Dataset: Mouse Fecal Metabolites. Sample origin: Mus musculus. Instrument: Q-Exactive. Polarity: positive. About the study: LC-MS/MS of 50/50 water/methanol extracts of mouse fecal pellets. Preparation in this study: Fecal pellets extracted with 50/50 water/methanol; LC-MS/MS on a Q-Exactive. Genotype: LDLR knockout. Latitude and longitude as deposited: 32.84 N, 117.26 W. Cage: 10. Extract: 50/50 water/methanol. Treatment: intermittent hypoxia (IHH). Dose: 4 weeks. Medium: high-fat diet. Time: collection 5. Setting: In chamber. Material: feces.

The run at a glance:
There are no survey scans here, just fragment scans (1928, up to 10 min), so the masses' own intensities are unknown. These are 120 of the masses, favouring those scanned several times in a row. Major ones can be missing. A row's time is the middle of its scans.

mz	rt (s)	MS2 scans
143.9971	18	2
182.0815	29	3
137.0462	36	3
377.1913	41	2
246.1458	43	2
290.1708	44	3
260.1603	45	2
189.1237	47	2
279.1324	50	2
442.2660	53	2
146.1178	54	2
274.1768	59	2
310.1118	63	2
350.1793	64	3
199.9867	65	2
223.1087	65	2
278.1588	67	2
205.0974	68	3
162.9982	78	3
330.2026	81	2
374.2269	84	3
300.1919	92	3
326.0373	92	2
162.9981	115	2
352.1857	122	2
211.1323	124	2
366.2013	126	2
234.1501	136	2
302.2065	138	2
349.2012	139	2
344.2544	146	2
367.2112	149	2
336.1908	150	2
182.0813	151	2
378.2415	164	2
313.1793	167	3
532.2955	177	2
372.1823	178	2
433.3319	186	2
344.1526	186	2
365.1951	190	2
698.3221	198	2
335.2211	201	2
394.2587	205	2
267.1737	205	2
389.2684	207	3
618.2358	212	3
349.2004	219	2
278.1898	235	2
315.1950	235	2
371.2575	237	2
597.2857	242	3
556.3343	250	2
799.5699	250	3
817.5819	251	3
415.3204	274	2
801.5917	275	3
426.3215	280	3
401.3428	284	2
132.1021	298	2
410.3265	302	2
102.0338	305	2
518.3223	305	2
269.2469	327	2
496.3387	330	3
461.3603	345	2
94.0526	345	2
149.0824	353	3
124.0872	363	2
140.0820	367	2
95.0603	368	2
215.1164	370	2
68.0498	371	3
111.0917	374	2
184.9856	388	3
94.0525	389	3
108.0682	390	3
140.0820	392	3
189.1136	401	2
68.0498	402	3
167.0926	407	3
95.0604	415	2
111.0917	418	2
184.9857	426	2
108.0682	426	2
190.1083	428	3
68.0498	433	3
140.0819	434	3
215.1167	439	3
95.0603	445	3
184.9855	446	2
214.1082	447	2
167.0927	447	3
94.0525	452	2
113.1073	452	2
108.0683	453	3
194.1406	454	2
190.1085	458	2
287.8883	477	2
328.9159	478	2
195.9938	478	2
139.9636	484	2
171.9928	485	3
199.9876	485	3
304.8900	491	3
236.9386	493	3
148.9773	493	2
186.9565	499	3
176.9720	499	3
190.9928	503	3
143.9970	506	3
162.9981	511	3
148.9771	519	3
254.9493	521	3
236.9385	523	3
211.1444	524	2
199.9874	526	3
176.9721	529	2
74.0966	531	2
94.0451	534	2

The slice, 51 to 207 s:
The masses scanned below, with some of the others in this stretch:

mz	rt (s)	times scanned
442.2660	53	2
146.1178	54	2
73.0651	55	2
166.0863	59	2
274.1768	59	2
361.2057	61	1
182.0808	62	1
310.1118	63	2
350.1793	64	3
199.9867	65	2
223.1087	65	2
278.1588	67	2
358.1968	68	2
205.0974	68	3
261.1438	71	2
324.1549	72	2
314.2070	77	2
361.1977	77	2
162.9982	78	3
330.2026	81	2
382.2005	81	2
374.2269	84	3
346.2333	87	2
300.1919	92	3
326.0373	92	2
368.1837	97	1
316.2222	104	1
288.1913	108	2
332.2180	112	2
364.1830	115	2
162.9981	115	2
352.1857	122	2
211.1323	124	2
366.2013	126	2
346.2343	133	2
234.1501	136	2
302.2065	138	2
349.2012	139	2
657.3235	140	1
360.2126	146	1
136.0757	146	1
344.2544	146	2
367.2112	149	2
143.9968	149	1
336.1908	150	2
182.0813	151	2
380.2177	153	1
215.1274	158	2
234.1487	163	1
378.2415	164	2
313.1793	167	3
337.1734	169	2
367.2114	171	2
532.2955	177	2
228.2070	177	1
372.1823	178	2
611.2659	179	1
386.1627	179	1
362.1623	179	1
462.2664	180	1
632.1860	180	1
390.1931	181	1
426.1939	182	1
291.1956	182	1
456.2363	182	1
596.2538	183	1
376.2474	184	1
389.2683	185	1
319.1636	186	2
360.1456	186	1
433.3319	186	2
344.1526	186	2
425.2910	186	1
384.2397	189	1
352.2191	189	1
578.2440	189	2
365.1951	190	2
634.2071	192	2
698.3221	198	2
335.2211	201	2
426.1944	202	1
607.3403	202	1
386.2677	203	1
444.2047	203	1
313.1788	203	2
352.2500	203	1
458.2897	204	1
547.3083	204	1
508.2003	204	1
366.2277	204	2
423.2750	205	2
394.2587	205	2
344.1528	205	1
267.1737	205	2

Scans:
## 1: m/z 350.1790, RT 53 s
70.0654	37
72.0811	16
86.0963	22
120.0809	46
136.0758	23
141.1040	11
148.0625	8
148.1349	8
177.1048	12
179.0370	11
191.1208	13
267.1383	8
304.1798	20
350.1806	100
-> Fragments with one fitting formula: 120.0809 C8H10N+, 86.0963 C5H12N+, 72.0811 C4H10N+, 70.0654 C4H8N+. Formula: undetermined. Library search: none.

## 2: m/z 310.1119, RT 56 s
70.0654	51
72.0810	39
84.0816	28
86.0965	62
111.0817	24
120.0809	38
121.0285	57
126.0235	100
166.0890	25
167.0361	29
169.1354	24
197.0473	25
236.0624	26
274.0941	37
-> Assigned product ions: 121.0285 C7H5O2+, 86.0965 C5H12N+. C11H20NO9+; most likely C11H19NO9 as [M+H]+. No structure assigned. Confidence 0.86. Likely class: Organooxygen compounds.

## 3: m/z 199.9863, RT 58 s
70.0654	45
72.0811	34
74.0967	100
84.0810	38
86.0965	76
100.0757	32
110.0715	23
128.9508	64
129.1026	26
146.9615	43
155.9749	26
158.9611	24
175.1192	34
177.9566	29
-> Likely inorganic or metal-containing ion. This scan alone may not settle the call. Confidence 0.68.

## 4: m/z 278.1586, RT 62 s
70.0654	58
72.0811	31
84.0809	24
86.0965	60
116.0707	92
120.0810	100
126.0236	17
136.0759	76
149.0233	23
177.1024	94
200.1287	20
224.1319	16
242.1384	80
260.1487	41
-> Mass differences fit H2O to 260.1487, 2 H2O to 242.1384. Ion formula probably C12H24NO6+. This scan alone may not settle the call. Confidence 0.72.

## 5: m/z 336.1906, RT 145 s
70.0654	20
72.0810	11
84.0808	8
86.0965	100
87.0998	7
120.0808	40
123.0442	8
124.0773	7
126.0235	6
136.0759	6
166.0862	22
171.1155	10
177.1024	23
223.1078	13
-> Assigned product ions: 223.1078 C11H15N2O3+, 177.1024 C10H13N2O+, 166.0862 C9H12NO2+, 120.0808 C8H10N+, 86.0965 C5H12N+, 70.0654 C4H8N+. Tentatively Ile-Gly-Phe, CCC(C)C(N)C(=O)NCC(=O)NC(Cc1ccccc1)C(=O)O or a related isomer (C17H25N3O4, [M+H]+). Confidence 0.57.

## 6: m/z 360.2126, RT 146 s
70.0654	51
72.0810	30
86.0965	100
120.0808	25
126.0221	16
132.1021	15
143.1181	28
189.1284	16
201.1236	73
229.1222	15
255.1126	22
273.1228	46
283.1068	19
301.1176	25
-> C16H30N3O6+; most likely C16H29N3O6 as [M+H]+. No structure assigned. This scan alone may not settle the call. Confidence 0.92.

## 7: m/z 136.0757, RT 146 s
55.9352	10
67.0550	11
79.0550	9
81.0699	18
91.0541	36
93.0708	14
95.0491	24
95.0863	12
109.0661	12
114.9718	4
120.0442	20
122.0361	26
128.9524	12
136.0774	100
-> Mass differences fit HCN to 109.0661, HNCO to 93.0708, CH3NO to 91.0541. Fragments with one fitting formula: 109.0661 C7H9O+, 93.0708 C7H9+, 91.0541 C7H7+, 81.0699 C6H9+, 67.0550 C5H7+. Formula: undetermined. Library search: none.

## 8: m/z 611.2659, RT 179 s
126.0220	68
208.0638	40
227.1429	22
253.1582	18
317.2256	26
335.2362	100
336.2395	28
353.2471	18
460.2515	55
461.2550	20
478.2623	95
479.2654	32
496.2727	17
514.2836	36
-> Peaks explained: 514.2836 C26H44NO7S+, 208.0638 C7H14NO4S+, 126.0220 C2H8NO3S+. C26H47N2O10S2+; most likely C26H43NO10S2 as [M+NH4]+. No structure assigned. Confidence 0.84.

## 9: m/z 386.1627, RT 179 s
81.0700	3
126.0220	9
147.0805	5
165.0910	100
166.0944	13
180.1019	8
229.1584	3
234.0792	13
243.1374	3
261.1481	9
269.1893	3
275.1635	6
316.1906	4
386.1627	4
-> Assigned ions: 234.0792 C9H16NO4S+, 165.0910 C10H13O2+. [M+H]+ of C18H27NO6S; best candidate, uncertain: alpha-CEHC taurine, Cc1c(C)c2c(c(C)c1O)CCC(C)(CCC(=O)NCCS(=O)(=O)O)O2. Confidence 0.67.
Ranked candidates for C18H27NO6S [M+H]+: alpha-CEHC taurine, Cc1c(C)c2c(c(C)c1O)CCC(C)(CCC(=O)NCCS(=O)(=O)O)O2, p=67% | not listed, p=33%

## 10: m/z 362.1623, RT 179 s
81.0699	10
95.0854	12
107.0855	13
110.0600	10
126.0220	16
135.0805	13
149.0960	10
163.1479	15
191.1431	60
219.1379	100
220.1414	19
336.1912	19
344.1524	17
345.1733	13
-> Mass differences fit H2O to 344.1524. Fragments with one fitting formula: 163.1479 C12H19+, 107.0855 C8H11+, 95.0854 C7H11+, 81.0699 C6H9+. Formula: undetermined. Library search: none.

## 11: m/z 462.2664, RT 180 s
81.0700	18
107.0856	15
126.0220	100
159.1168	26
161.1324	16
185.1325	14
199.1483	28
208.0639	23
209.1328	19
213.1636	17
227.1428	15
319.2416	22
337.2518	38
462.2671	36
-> Fragment formulas: 337.2518 C24H33O+, 199.1483 C15H19+, 159.1168 C12H15+, 126.0220 C2H8NO3S+. Ion formula probably C26H40NO4S+. Confidence 0.64.

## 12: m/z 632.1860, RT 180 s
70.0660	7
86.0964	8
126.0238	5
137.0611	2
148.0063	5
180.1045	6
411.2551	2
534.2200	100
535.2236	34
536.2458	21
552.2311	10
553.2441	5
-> Mass differences fit SO3 to 552.2311. Fragments with one fitting formula: 86.0964 C5H12N+, 70.0660 C4H8N+. Formula: undetermined. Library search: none.

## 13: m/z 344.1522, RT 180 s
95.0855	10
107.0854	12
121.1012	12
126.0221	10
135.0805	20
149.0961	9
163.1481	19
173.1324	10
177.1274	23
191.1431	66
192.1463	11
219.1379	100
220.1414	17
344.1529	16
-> Fragment formulas: 219.1379 C14H19O2+, 191.1431 C13H19O+, 177.1274 C12H17O+, 163.1481 C12H19+, 135.0805 C9H11O+, 107.0854 C8H11+. C16H26NO5S+; most likely C16H25NO5S as [M+H]+. No structure assigned. Confidence 0.86.

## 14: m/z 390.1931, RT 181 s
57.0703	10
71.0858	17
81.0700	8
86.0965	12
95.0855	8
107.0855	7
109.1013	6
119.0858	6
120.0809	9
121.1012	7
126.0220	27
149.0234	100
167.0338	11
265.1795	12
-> Fragments with one fitting formula: 120.0809 C8H10N+, 95.0855 C7H11+, 86.0965 C5H12N+, 71.0858 C5H11+, 57.0703 C4H9+. Formula candidates: C18H32NO6S+, score 0.21. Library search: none.

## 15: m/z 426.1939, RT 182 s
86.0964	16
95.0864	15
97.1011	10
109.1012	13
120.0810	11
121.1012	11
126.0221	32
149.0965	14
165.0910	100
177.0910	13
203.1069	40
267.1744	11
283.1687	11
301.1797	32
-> Ion formula probably C21H32NO6S+. This scan alone may not settle the call. Confidence 0.69.

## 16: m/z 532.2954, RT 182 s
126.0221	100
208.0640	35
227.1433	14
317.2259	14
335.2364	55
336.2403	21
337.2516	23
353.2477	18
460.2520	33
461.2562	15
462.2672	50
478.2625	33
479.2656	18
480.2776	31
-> Mass differences fit 3 H2O to 478.2625. Fragments: 335.2364 C24H31O+, 126.0221 C2H8NO3S+. C26H46NO8S+; most likely C26H45NO8S as [M+H]+. No structure assigned. Confidence 0.89.
Ranked candidates for C26H45NO8S [M+H]+: CC(CCC(=O)NCCS(=O)(=O)O)C1CCC2(O)C3C(O)CC4CC(O)CC(O)C4(C)C3CCC12C, p=6% | CC(CCC(=O)NCCS(=O)(=O)O)C1CCC2C3C(O)C(O)C4CC(O)CCC4(C)C3CC(O)C12C (in silico), p=5% | CC(CCC(=O)NCCS(=O)(=O)O)C1CCC2C3C(O)CC4C(O)C(O)CCC4(C)C3CC(O)C12C, p=3% | not listed, p=86%

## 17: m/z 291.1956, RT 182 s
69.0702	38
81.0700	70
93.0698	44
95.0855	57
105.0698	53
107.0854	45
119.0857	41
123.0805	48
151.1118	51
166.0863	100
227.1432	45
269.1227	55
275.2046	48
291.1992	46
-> Fragments: 105.0698 C8H9+, 95.0855 C7H11+, 81.0700 C6H9+. Ion formula C18H27O3+; adduct and structure open. Confidence 0.99.

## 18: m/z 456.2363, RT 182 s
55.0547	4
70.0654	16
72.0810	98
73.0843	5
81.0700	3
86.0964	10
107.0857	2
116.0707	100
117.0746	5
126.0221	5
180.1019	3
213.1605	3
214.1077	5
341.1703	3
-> Fragments with one fitting formula: 116.0707 C5H10NO2+, 86.0964 C5H12N+, 72.0810 C4H10N+, 70.0654 C4H8N+. Formula: undetermined. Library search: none.

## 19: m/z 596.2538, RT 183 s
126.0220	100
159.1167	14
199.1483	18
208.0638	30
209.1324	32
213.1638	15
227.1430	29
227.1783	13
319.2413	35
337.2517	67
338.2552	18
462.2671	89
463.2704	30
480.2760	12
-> Fragment formulas: 337.2517 C24H33O+, 319.2413 C24H31+, 126.0220 C2H8NO3S+. Tentatively 3-Sulfocholyltaurine, CC(CCC(=O)NCCS(=O)(=O)O)C1CCC2C3C(O)CC4CC(OS(=O)(=O)O)CCC4(C)C3CC(O)C12C or a related isomer (C26H45NO10S2, [M+H]+). Confidence 0.52.
Ranked candidates for C26H45NO10S2 [M+H]+: 3-Sulfocholyltaurine, CC(CCC(=O)NCCS(=O)(=O)O)C1CCC2C3C(O)CC4CC(OS(=O)(=O)O)CCC4(C)C3CC(O)C12C, p=40% | CC(CCC(=O)NCCS(=O)(=O)O)C1CCC2C3C(OS(=O)(=O)O)CC4CC(O)CCC4(C)C3CC(O)C12C, p=13% | CC(CCC(=O)NCCS(=O)(=O)O)C1CCC2C3C(OS(=O)(=O)O)C(O)C4CC(O)CCC4(C)C3CCC12C, p=6% | not listed, p=41%

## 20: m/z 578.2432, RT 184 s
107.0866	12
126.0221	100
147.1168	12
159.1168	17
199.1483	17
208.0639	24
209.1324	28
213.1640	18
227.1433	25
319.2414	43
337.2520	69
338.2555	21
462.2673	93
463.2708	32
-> Peaks explained: 337.2520 C24H33O+, 319.2414 C24H31+, 126.0221 C2H8NO3S+. Tentatively 3-Sulfocholyltaurine, CC(CCC(=O)NCCS(=O)(=O)O)C1CCC2C3C(O)CC4CC(OS(=O)(=O)O)CCC4(C)C3CC(O)C12C or a related isomer (C26H45NO10S2, [M+H-H2O]+). Confidence 0.52.
Ranked candidates: 3-Sulfocholyltaurine, CC(CCC(=O)NCCS(=O)(=O)O)C1CCC2C3C(O)CC4CC(OS(=O)(=O)O)CCC4(C)C3CC(O)C12C as [M+H-H2O]+, p=20% | CC(CCC(=O)NCCS(=O)(=O)O)C1CCC2C3C(OS(=O)(=O)O)CC4CC(O)CCC4(C)C3CC(O)C12C as [M+H-H2O]+, p=7% | CC(CCC(=O)NCCS(=O)(=O)O)C1CCC2C3C(O)C=C4CC(OS(=O)(=O)O)CCC4(C)C3CCC12C as [M+H]+, p=6% | not listed, p=67%

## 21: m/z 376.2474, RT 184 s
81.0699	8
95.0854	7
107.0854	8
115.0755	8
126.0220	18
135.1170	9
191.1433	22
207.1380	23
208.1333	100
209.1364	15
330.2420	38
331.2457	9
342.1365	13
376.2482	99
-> Mass differences fit CH2O2 to 330.2420. Peaks explained: 330.2420 C21H32NO2+, 208.1333 C12H18NO2+, 207.1380 C13H19O2+, 191.1433 C13H19O+, 135.1170 C10H15+, 115.0755 C6H11O2+. Ion formula probably C22H34NO4+. Confidence 0.69.

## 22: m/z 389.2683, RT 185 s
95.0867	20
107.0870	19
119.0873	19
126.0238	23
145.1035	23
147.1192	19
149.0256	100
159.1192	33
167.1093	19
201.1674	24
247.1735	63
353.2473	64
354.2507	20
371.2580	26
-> Mass differences fit H2O to 371.2580, 2 H2O to 353.2473. Ion formula C24H37O4+; adduct and structure open. This scan alone may not settle the call. Some main peaks are unassigned, so the spectrum may be mixed.

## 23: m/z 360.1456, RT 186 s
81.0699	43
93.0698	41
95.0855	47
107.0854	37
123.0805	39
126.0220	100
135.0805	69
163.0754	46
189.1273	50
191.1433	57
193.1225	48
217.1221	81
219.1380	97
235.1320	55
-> C14H27NNaO6S+; most likely C14H27NO6S as [M+Na]+. No structure assigned. Another ion of the same compound would help confirm this. Confidence 0.82.

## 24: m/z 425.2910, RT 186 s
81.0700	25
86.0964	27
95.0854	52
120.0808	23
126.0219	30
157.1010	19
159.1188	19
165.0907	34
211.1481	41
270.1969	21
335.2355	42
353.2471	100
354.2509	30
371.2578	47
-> Mass differences fit 3 H2O to 371.2578. Fragments with one fitting formula: 157.1010 C12H13+, 120.0808 C8H10N+, 95.0854 C7H11+, 86.0964 C5H12N+, 81.0700 C6H9+. Formula: undetermined. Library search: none.

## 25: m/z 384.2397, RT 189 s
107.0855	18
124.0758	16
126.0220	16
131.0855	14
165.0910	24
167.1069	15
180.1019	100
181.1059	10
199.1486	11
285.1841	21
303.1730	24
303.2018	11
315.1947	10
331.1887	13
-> Ion formula probably C20H34NO6+. This scan alone may not settle the call. Confidence 0.88.

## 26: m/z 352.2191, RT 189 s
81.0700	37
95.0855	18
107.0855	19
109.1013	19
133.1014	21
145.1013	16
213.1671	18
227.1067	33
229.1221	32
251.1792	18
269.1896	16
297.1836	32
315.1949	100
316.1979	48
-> Reads as calcium adduct ion (CaC15H38NO3S+). Confidence 0.51.

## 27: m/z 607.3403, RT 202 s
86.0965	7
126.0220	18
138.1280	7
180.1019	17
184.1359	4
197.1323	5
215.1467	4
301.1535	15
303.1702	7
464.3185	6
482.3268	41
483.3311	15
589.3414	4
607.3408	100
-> Fragments with one fitting formula: 138.1280 C9H16N+, 86.0965 C5H12N+. Formula: undetermined. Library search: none.

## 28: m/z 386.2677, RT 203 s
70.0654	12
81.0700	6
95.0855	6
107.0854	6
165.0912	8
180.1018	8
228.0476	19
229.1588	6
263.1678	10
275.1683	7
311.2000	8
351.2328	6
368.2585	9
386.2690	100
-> Mass differences fit H2O to 368.2585, H2O + NH3 to 351.2328. Ion formula probably C24H36NO3+. This scan alone may not settle the call. Confidence 0.66.

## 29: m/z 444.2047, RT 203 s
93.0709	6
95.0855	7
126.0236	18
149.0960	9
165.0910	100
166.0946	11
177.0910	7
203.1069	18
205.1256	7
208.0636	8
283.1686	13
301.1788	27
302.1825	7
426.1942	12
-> Mass differences fit H2O to 426.1942. Fragments with one fitting formula: 95.0855 C7H11+, 93.0709 C7H9+. Formula: undetermined. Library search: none.

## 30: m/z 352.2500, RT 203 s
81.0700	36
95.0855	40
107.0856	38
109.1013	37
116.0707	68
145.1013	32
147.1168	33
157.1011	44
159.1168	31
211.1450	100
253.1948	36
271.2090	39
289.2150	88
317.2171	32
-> Peaks explained: 289.2150 C19H29O2+, 157.1011 C12H13+, 107.0856 C8H11+, 95.0855 C7H11+. Ion formula probably C20H34NO4+. Confidence 0.58.

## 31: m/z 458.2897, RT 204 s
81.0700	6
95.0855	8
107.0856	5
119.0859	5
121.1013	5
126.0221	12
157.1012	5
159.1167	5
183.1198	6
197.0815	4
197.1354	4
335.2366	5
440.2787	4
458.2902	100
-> Mass differences fit H2O to 440.2787. Ion formula probably C27H40NO5+. This scan alone may not settle the call. Confidence 0.86.

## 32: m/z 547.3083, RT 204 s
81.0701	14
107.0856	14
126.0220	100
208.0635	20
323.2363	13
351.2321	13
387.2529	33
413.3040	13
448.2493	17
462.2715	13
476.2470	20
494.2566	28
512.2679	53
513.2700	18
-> Ion formula probably C26H47N2O8S+. Another ion of the same compound would help confirm this. Confidence 0.51.

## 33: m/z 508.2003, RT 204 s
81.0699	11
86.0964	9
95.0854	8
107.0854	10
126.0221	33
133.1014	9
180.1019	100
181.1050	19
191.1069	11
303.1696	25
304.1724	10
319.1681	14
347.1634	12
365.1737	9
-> Ion formula probably C25H34NO8S+. This scan alone may not settle the call. Confidence 0.73.

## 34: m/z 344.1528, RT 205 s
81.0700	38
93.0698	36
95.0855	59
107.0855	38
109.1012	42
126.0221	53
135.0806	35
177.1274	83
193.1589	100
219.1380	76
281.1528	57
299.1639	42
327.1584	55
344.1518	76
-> Assigned ions: 193.1589 C13H21O+, 177.1274 C12H17O+. Ion formula probably C16H26NO5S+. Confidence 0.54.

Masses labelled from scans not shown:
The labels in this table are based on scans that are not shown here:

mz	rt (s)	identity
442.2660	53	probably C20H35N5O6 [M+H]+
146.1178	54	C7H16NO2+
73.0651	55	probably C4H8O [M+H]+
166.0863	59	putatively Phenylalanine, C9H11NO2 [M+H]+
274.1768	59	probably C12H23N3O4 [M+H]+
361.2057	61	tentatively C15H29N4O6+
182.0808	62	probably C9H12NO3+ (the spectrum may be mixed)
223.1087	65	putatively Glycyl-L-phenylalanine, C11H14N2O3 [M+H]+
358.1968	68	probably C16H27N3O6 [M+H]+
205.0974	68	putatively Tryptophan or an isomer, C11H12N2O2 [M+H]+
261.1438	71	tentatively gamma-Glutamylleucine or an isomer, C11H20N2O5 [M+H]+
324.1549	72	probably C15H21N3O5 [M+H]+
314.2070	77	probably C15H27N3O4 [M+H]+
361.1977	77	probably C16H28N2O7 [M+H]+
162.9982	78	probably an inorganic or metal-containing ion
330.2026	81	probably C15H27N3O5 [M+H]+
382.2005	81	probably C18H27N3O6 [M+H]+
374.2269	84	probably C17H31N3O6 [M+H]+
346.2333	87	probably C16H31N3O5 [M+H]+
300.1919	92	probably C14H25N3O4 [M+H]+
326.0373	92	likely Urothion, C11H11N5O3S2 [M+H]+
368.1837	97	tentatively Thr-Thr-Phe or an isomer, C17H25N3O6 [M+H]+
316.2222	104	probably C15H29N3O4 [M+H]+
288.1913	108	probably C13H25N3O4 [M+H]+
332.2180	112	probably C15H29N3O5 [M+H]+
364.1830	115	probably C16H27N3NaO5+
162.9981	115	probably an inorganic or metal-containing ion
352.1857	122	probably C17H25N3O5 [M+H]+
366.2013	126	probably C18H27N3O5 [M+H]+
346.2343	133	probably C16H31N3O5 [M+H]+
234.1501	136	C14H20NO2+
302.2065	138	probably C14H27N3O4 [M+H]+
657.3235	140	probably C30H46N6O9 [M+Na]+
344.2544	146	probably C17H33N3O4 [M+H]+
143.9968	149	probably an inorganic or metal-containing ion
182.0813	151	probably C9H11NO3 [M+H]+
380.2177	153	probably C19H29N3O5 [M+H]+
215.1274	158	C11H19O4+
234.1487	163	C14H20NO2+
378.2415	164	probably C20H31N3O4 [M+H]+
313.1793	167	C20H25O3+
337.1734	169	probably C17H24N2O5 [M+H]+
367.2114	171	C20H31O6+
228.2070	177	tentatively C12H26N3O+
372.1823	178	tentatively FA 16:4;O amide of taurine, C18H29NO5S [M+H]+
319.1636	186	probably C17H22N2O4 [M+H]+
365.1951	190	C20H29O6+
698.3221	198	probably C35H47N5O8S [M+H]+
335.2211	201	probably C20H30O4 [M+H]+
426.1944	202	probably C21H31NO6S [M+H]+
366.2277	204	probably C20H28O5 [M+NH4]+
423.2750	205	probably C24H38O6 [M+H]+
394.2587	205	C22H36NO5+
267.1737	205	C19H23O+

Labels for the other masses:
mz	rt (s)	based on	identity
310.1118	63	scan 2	probably C11H19NO9 [M+H]+
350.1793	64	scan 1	unassigned
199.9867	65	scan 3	probably an inorganic or metal-containing ion
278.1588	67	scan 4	tentatively C12H24NO6+
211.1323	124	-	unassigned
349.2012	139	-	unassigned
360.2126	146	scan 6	probably C16H29N3O6 [M+H]+
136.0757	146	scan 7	unassigned
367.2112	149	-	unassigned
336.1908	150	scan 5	tentatively Ile-Gly-Phe or an isomer, C17H25N3O4 [M+H]+
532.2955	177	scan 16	probably C26H45NO8S [M+H]+
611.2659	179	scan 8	probably C26H43NO10S2 [M+NH4]+
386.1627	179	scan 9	tentatively alpha-CEHC taurine, C18H27NO6S [M+H]+
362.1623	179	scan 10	unassigned
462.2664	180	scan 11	tentatively C26H40NO4S+
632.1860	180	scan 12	unassigned
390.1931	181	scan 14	unassigned
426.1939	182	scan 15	tentatively C21H32NO6S+
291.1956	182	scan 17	C18H27O3+
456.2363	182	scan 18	unassigned
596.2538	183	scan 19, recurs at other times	tentatively 3-Sulfocholyltaurine or an isomer, C26H45NO10S2 [M+H]+ (perhaps background, or a peak's tail)
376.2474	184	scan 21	tentatively C22H34NO4+
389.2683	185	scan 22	probably C24H37O4+ (the spectrum may be mixed)
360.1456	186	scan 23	probably C14H27NO6S [M+Na]+
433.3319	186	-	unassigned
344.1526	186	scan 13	probably C16H25NO5S [M+H]+
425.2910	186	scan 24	unassigned
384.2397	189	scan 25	tentatively C20H34NO6+
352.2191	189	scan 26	probably a calcium adduct ion
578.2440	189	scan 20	tentatively 3-Sulfocholyltaurine or an isomer, C26H45NO10S2 [M+H-H2O]+
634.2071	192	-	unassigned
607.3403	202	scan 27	unassigned
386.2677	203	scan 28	tentatively C24H36NO3+
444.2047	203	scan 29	unassigned
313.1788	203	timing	probably [M+H-2H2O]+ of the molecule that gives 366.2277 (C20H28O5)
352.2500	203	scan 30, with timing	probably [M+NH4]+ of the molecule that gives 335.2211 (C20H30O4)
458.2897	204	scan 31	tentatively C27H40NO5+
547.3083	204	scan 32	tentatively C26H47N2O8S+
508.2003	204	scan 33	tentatively C25H34NO8S+
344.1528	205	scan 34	tentatively C16H26NO5S+

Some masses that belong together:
- At 201 s, 2 masses probably come from one molecule, C20H30O4: 335.2211 [M+H]+ and 352.2500 [M+NH4]+.
- At 204 s, 2 masses probably come from one molecule, C20H28O5: 366.2277 [M+NH4]+ and 313.1788 [M+H-2H2O]+.